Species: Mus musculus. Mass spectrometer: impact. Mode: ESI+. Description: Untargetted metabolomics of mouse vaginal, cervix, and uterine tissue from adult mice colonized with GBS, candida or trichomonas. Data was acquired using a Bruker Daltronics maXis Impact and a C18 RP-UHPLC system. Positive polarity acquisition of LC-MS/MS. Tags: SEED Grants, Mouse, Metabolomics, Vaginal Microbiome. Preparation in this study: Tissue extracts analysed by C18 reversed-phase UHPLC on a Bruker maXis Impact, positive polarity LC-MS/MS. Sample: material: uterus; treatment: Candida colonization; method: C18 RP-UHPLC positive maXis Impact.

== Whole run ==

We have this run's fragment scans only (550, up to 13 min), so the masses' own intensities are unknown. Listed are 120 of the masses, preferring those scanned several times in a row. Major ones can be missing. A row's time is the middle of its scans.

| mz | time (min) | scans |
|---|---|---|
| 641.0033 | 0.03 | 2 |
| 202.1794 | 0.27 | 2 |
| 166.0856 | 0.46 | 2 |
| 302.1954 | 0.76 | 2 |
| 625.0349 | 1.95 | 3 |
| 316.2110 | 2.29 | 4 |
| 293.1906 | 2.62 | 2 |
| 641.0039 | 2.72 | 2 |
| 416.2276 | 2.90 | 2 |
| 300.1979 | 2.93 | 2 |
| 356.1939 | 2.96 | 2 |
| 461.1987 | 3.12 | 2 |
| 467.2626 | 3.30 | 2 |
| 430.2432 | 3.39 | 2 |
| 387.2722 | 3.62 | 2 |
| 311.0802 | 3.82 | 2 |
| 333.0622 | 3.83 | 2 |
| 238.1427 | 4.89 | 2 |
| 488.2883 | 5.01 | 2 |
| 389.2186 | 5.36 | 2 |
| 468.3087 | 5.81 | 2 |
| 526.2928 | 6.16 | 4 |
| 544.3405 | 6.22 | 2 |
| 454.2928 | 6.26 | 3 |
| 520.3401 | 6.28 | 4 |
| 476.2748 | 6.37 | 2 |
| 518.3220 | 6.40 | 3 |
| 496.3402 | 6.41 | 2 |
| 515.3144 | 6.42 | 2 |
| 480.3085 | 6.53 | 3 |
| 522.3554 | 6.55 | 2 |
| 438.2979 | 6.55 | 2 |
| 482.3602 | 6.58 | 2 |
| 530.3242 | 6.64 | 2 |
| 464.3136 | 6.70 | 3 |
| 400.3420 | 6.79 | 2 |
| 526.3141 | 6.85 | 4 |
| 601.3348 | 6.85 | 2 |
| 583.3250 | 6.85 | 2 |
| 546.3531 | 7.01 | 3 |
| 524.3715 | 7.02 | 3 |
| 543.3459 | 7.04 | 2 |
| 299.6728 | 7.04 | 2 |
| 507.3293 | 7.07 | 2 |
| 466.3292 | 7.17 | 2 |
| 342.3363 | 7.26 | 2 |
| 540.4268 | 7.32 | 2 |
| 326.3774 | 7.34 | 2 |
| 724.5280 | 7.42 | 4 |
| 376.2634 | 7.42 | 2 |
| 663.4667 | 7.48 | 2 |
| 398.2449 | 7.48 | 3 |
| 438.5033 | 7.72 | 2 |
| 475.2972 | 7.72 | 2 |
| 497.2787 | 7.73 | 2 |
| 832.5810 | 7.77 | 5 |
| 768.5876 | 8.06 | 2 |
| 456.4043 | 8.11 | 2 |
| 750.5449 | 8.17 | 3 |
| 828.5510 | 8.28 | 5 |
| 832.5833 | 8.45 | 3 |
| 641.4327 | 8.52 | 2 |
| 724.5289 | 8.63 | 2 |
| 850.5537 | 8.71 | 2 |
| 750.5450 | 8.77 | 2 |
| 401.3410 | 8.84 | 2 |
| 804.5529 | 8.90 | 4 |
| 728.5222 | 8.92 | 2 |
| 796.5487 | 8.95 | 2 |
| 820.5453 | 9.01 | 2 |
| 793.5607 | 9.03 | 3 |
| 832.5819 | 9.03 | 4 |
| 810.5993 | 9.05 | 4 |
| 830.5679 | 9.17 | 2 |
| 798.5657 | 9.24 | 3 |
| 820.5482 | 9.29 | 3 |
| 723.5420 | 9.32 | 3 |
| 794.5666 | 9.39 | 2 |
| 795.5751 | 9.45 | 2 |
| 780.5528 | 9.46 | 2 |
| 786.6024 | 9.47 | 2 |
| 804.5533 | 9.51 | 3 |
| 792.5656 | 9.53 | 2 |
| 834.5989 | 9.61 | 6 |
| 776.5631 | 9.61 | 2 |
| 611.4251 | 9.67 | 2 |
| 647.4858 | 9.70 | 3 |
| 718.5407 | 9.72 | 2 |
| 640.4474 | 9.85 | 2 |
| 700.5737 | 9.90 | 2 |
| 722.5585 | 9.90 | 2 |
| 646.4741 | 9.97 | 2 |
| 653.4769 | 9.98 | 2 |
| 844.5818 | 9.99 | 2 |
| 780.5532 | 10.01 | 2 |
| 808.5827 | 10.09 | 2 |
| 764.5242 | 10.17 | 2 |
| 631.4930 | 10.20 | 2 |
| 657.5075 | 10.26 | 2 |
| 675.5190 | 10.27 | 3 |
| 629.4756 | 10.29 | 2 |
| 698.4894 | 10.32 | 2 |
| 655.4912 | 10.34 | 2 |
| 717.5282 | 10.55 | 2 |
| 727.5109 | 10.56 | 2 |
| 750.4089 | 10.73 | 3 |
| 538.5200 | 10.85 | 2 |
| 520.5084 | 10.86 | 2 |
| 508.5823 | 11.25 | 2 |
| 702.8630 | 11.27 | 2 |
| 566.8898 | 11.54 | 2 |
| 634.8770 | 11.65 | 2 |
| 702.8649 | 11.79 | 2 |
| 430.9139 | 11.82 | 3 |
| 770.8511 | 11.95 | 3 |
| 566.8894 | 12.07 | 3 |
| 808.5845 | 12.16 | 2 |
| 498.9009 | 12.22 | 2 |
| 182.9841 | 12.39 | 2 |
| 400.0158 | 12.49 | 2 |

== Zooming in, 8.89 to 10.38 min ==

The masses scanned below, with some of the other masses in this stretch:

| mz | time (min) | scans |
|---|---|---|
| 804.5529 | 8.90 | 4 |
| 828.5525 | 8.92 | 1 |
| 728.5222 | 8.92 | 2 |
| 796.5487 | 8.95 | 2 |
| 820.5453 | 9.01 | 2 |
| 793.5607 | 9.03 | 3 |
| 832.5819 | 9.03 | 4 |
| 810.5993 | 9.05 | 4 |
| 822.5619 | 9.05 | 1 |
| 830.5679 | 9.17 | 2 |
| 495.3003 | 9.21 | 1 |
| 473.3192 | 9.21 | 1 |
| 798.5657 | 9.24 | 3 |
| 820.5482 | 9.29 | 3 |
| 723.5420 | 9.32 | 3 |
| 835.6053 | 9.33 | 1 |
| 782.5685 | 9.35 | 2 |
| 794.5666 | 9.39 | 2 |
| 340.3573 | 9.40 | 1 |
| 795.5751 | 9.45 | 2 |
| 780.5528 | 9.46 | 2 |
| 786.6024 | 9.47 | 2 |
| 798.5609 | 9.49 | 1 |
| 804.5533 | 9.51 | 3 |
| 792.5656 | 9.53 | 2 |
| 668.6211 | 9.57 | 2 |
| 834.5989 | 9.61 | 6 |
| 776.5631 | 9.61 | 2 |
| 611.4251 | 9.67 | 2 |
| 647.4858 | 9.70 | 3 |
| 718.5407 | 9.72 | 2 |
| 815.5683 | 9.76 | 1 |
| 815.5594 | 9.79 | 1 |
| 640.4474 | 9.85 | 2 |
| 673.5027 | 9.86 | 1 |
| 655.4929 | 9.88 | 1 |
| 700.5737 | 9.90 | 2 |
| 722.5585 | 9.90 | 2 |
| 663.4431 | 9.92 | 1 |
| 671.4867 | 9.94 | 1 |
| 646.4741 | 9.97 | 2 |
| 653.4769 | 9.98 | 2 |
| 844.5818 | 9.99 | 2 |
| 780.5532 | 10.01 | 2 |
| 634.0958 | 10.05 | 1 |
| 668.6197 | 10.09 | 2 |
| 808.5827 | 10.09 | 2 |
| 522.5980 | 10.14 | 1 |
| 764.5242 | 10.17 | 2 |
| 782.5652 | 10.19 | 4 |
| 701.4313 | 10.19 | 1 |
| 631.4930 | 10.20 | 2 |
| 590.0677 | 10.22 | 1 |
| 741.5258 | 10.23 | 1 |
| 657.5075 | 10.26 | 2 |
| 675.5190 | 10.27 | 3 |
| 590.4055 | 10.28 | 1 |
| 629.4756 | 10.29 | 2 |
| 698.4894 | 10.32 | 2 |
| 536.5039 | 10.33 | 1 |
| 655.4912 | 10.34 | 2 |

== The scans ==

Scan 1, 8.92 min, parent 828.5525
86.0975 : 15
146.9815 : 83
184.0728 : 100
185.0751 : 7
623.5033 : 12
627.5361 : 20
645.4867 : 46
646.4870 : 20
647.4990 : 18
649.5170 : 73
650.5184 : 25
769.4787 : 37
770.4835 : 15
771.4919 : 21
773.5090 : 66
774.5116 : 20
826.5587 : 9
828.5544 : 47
Ion formula probably C46H80NNaO8P+.
Assigned peaks: 828.5544 C46H80NNaO8P+ precursor; 771.4919 C43H73NaO8P+ loss of C3H7N; 769.4787 C43H71NaO8P+ loss of C3H9N; 146.9815 C2H5NaO4P+

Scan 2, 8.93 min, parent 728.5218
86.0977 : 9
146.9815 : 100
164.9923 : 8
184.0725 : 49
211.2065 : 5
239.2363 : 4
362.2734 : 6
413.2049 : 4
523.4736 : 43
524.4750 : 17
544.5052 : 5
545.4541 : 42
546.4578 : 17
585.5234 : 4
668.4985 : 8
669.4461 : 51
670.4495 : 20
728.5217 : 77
Likely formula C38H76NO8P ([M+Na]+, ion C38H76NNaO8P+). Class: Glycerophospholipids.
Assigned peaks: 728.5217 C38H76NNaO8P+ precursor; 669.4461 C35H67NaO8P+ loss of C3H9N; 668.4985 C36H72NNaO6P+ loss of C2H4O2; 585.5234 C37H70NaO3+; 544.5052 C34H67NNaO2+; 523.4736 C33H63O4+; 211.2065 C14H27O+; 164.9923 C2H7NaO5P+; 146.9815 C2H5NaO4P+

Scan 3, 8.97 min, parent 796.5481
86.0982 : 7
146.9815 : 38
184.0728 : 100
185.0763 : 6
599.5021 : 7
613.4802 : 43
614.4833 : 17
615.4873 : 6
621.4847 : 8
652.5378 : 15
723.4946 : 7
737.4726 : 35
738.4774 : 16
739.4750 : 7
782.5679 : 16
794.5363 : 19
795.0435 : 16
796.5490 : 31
Ion formula probably C42H80NNaO9P+.
Assigned peaks: 796.5490 C42H80NNaO9P+ precursor; 737.4726 C39H71NaO9P+ loss of C3H9N; 146.9815 C2H5NaO4P+

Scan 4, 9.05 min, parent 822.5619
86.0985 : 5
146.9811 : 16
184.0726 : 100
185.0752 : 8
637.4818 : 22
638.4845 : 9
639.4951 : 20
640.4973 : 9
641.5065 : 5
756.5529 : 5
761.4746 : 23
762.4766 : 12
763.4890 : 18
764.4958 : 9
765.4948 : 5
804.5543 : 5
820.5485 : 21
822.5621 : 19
Tentatively the lipid PC 38:6;O (C46H80NO9P, [M+H]+).
Assigned peaks: 822.5621 C46H81NO9P+ precursor; 804.5543 C46H79NO8P+ loss of H2O; 763.4890 C43H72O9P+ loss of C3H9N; 756.5529 C42H79NO8P+ loss of C4H2O; 641.5065 C41H70O3P+

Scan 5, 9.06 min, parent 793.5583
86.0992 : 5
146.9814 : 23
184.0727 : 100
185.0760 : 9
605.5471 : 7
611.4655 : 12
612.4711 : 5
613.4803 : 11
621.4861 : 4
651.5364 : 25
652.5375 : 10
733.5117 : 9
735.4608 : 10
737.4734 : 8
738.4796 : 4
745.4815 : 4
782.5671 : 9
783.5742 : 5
Ion formula probably C45H79NO8P+. Class: Glycerophospholipids. What was isolated is the M+1 isotope of that ion.

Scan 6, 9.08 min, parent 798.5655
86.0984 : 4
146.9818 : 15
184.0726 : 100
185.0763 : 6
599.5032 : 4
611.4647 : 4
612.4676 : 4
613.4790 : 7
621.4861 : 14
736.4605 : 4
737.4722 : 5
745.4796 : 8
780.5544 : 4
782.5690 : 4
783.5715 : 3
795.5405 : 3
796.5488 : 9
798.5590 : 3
[M+H]+ of PC 36:4;O, C44H80NO9P.
Assigned peaks: 798.5590 C44H81NO9P+ precursor; 613.4790 C32H70O8P+

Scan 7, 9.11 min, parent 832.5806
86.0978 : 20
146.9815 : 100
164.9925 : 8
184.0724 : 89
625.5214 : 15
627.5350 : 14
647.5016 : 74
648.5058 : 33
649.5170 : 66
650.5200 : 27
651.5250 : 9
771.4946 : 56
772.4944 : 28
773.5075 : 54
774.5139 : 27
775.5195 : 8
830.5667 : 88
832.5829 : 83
Ion formula probably C48H83NO8P+. Class: Glycerophospholipids. A better scan would help confirm this.
Assigned peaks: 832.5829 C48H83NO8P+ precursor; 773.5075 C45H74O8P+ loss of C3H9N; 627.5350 C41H71O4+; 625.5214 C41H69O4+

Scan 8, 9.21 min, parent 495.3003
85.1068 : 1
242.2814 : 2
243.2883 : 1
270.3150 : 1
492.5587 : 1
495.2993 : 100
The ion is C29H45NaO3P+. This ion alone may not settle the call.

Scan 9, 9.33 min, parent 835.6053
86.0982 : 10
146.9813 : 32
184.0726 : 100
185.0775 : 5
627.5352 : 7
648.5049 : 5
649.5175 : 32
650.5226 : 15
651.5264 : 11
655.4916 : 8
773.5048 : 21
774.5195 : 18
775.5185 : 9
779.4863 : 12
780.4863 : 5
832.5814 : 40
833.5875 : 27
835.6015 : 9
Tentatively the lipid PC 40:6 (C48H84NO8P, [M+H]+). What was isolated is the M+1 isotope of that ion.

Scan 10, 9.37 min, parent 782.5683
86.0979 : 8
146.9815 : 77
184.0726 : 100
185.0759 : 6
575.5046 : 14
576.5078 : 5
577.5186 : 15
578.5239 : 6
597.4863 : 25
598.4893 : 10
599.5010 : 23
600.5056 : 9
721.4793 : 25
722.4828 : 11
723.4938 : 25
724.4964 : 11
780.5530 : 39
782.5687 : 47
Ion formula probably C42H82NNaO8P+. Class: Glycerophospholipids.
Assigned peaks: 782.5687 C42H82NNaO8P+ precursor; 723.4938 C39H73NaO8P+ loss of C3H9N; 575.5046 C37H67O4+; 146.9815 C2H5NaO4P+

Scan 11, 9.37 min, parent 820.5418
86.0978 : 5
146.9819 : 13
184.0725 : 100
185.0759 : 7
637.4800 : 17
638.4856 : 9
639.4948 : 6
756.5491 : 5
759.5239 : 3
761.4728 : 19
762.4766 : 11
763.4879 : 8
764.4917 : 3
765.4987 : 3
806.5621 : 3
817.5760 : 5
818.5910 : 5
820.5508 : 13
This mass peaks at the same time as that of scan 6, and together they fit one molecule, C44H80NO9P, as [M+H]+ there and [M+Na]+ here. That would make the ion C44H80NNaO9P+.
Assigned peaks: 820.5508 C44H80NNaO9P+ precursor; 763.4879 C41H73NaO9P+ loss of C3H7N; 762.4766 C41H72NaO9P+•; 761.4728 C41H71NaO9P+ loss of C3H9N; 146.9819 C2H5NaO4P+

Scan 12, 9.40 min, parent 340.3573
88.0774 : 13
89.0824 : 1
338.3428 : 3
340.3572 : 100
The ion is C22H46NO+.

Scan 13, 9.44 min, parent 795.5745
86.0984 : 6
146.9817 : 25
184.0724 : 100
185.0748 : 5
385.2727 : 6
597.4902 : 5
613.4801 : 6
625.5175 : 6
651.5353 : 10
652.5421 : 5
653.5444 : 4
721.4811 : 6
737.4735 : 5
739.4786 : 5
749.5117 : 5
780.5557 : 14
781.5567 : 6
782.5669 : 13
Ion formula probably C45H81NO8P+.

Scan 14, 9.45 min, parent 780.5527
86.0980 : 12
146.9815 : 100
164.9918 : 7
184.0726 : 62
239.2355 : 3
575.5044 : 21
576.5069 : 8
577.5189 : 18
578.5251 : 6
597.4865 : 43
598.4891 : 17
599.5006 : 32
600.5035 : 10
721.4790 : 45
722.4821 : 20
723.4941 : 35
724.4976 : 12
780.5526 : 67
Tentatively the lipid PC 34:2 (C42H80NO8P, [M+Na]+).
Assigned peaks: 780.5526 C42H80NNaO8P+ precursor; 723.4941 C39H73NaO8P+ loss of C3H7N; 721.4790 C39H71NaO8P+ loss of C3H9N; 164.9918 C2H7NaO5P+; 146.9815 C2H5NaO4P+

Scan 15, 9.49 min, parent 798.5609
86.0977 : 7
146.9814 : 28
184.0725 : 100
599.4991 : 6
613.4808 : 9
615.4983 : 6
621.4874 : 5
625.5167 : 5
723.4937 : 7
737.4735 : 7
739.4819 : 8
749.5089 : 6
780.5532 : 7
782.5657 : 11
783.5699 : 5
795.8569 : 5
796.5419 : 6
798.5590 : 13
Tentatively the lipid PC 36:4;O (C44H80NO9P, [M+H]+).
Assigned peaks: 798.5590 C44H81NO9P+ precursor; 780.5532 C44H79NO8P+ loss of H2O; 749.5089 C43H74O8P+; 723.4937 C41H72O8P+ loss of C3H9NO; 615.4983 C39H67O5+

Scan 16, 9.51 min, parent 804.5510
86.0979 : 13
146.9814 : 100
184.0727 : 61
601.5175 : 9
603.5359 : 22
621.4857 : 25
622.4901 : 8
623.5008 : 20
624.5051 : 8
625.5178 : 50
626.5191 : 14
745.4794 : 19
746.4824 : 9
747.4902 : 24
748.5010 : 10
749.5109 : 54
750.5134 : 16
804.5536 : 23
Ion formula probably C46H79NO8P+. A better scan would help confirm this.

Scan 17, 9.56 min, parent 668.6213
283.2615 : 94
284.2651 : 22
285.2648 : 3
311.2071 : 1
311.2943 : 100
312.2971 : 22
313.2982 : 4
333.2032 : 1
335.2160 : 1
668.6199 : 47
Ion formula probably C41H82NO5+. A better scan would help confirm this.

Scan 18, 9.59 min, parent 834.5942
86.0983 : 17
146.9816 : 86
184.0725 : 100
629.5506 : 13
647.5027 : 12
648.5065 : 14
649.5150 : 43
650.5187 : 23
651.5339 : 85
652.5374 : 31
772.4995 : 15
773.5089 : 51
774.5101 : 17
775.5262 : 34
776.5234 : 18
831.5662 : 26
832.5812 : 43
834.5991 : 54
Tentatively the lipid PC 40:7 (C48H82NO8P, [M+H]+). What was isolated is the M+2 isotope of that ion.

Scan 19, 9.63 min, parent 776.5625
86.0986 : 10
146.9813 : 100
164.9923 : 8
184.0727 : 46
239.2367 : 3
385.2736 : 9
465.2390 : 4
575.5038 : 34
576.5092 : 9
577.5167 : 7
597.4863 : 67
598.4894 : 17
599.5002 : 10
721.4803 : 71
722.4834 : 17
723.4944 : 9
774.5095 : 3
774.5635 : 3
Ion formula probably C45H79NO7P+. Some main peaks are unassigned, so the spectrum may be mixed.

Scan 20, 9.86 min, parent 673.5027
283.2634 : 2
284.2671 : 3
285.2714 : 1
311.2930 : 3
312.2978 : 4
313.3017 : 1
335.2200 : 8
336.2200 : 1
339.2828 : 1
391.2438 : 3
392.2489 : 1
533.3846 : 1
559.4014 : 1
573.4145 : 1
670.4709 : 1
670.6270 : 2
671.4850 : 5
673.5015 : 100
Ion formula probably C39H70NaO7+. A better scan would help confirm this.

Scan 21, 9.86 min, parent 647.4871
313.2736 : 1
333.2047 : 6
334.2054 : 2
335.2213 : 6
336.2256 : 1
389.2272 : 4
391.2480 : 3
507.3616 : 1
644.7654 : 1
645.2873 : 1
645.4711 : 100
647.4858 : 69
Ion formula probably C37H68NaO7+.

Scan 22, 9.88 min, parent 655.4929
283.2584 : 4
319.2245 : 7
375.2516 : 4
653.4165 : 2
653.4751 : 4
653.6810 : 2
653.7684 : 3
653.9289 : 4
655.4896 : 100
Ion formula probably C39H68NaO6+. A better scan would help confirm this.

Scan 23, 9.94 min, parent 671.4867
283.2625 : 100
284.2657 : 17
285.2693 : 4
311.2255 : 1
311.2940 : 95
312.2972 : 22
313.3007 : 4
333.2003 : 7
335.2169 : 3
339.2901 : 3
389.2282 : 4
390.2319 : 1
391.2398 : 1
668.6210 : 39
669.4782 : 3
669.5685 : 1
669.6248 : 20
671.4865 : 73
Ion formula probably C39H68NaO7+. A better scan would help confirm this.
Assigned peaks: 671.4865 C39H68NaO7+ precursor; 311.2940 C20H39O2+; 283.2625 C18H35O2+

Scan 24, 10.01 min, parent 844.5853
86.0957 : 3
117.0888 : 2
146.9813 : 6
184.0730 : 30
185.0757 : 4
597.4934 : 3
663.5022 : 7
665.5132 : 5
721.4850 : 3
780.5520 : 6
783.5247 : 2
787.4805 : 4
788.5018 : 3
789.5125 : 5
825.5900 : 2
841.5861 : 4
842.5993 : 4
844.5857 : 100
Ion formula probably C49H83NO8P+.
Assigned peaks: 844.5857 C49H83NO8P+ precursor; 780.5520 C44H79NO8P+ loss of C5H4; 86.0957 C5H12N+

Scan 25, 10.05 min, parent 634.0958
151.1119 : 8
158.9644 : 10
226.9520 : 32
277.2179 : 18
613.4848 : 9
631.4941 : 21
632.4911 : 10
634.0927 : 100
Likely inorganic or metal-containing ion. A better scan would help confirm this.

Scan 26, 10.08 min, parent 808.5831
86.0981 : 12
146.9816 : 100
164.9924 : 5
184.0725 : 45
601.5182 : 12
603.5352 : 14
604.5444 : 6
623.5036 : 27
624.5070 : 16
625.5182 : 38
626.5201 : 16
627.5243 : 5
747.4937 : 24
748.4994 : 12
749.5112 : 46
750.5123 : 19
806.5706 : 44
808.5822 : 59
The ion is C44H84NNaO8P+. Class: Glycerophospholipids. A better scan would help confirm this.
Assigned peaks: 808.5822 C44H84NNaO8P+ precursor; 749.5112 C41H75NaO8P+ loss of C3H9N; 624.5070 C35H72NNaO4P+; 164.9924 C2H7NaO5P+; 146.9816 C2H5NaO4P+

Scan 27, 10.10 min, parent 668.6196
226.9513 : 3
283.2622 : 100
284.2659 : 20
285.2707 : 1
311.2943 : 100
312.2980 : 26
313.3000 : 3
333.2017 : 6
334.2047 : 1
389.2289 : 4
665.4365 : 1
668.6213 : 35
Tentative formulas, best first: C41H82NO5+ 0.85. Under C41H82NO5+: fragment formulas: 311.2943 C20H39O2+, 283.2622 C18H35O2+.

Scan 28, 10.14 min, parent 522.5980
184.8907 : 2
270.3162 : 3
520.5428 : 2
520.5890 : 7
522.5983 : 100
The ion is C36H76N+.

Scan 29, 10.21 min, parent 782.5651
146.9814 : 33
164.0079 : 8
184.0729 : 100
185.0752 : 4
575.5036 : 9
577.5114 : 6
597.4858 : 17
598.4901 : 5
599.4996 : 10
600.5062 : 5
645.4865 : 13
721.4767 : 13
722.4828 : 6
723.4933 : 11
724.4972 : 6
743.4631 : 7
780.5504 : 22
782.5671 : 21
Ion formula probably C44H81NO8P+. Class: Glycerophospholipids.
Assigned peaks: 782.5671 C44H81NO8P+ precursor; 723.4933 C41H72O8P+ loss of C3H9N; 575.5036 C37H67O4+

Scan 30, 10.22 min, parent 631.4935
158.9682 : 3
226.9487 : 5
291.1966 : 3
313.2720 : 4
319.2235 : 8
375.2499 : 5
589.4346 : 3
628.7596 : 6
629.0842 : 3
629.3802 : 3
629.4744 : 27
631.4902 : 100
The ion is C37H68NaO6+.

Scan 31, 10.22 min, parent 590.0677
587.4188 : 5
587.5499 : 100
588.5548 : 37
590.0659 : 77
Likely inorganic or metal-containing ion. A better scan would help confirm this.

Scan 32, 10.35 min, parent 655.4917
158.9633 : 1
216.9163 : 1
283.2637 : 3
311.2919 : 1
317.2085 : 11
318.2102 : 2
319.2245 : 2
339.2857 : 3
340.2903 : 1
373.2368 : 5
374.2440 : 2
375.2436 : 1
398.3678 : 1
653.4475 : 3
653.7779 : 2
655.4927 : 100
Ion formula probably C39H68NaO6+.
Assigned peaks: 655.4927 C39H68NaO6+ precursor; 339.2857 C19H40NaO3+; 319.2245 C18H32NaO3+; 317.2085 C18H30NaO3+; 283.2637 C18H35O2+

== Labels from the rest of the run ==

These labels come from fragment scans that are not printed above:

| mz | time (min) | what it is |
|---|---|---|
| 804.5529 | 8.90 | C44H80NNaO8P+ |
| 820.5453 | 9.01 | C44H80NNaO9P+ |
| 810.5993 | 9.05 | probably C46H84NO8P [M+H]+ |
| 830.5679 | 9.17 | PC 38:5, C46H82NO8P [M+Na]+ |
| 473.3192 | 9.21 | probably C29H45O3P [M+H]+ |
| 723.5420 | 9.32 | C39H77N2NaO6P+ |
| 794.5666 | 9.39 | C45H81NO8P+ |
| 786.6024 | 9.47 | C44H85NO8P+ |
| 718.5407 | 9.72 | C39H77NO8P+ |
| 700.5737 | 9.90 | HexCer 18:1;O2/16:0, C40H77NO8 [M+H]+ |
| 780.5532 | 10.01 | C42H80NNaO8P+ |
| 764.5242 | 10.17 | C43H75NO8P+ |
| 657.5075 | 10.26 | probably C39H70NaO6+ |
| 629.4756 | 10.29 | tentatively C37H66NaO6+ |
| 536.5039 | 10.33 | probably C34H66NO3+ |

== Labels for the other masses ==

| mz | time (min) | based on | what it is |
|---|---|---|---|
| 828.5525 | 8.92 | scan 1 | tentatively C46H80NNaO8P+ |
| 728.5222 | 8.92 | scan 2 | probably C38H76NO8P [M+Na]+ |
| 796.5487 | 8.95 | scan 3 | tentatively C42H80NNaO9P+ |
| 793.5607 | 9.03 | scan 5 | perhaps an isotope peak of C45H79NO8P+ |
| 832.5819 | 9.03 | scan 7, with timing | tentatively C48H83NO8P+, though it may just be [M+Na]+ of the molecule that gives 810.5993 (C46H84NO8P) |
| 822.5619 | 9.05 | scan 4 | tentatively PC 38:6;O, C46H80NO9P [M+H]+ |
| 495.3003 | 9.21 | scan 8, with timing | probably [M+Na]+ of the molecule that gives 473.3192 (C29H45O3P) |
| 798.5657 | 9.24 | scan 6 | PC 36:4;O, C44H80NO9P [M+H]+ |
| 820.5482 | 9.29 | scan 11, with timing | probably [M+Na]+ of the molecule that gives 798.5657 (PC 36:4;O) |
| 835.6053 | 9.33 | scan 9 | perhaps an isotope peak of C48H85NO8P+ |
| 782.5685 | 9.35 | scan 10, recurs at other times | tentatively C42H82NNaO8P+ (perhaps background, or a peak's tail) |
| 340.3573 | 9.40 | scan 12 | probably C22H46NO+ |
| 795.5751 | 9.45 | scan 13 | perhaps an isotope peak of C45H81NO8P+ |
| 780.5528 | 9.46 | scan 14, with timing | tentatively PC 34:2, C42H80NO8P [M+Na]+, though it may just be [M+H-H2O]+ of the molecule that gives 798.5609 (tentatively PC 36:4;O) |
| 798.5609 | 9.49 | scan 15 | tentatively PC 36:4;O, C44H80NO9P [M+H]+ |
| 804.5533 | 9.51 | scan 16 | tentatively C46H79NO8P+ |
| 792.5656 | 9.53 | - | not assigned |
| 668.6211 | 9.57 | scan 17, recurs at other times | tentatively C41H82NO5+ (perhaps background, or a peak's tail) |
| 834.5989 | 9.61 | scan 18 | perhaps an isotope peak of C48H83NO8P+ |
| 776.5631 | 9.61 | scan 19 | tentatively C45H79NO7P+ (the spectrum may be mixed) |
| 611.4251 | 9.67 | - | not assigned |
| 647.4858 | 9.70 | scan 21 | tentatively C37H68NaO7+ |
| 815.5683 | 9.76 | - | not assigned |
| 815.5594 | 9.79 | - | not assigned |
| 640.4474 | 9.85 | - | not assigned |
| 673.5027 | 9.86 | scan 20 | tentatively C39H70NaO7+ |
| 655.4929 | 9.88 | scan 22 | tentatively C39H68NaO6+ |
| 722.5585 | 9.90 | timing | probably [M+Na]+ of the molecule that gives 700.5737 (HexCer 18:1;O2/16:0) |
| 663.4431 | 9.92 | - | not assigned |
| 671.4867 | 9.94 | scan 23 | tentatively C39H68NaO7+ |
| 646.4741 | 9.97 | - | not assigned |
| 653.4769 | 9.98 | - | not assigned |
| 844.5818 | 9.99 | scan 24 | tentatively C49H83NO8P+ |
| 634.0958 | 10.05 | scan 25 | probably an inorganic or metal-containing ion |
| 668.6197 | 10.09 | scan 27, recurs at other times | not assigned (perhaps background, or a peak's tail) |
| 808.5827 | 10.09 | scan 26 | probably C44H84NNaO8P+ |
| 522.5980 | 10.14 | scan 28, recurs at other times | probably C36H76N+ (perhaps background, or a peak's tail) |
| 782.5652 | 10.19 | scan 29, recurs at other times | tentatively C44H81NO8P+ (perhaps background, or a peak's tail) |
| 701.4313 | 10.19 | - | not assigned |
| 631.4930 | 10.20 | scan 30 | probably C37H68NaO6+ |
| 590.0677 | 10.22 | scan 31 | probably an inorganic or metal-containing ion |
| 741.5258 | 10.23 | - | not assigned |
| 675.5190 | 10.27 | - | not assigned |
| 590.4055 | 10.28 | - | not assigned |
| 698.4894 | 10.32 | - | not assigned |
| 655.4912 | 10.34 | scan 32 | tentatively C39H68NaO6+ |

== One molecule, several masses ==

- At 9.21 min, 2 masses probably come from one molecule, C29H45O3P: 473.3192 [M+H]+ and 495.3003 [M+Na]+.
- At 9.24 min, 2 masses probably come from one molecule, PC 36:4;O (C44H80NO9P): 798.5657 [M+H]+ and 820.5482 [M+Na]+.
- At 9.90 min, 2 masses probably come from one molecule, HexCer 18:1;O2/16:0 (C40H77NO8): 700.5737 [M+H]+ and 722.5585 [M+Na]+.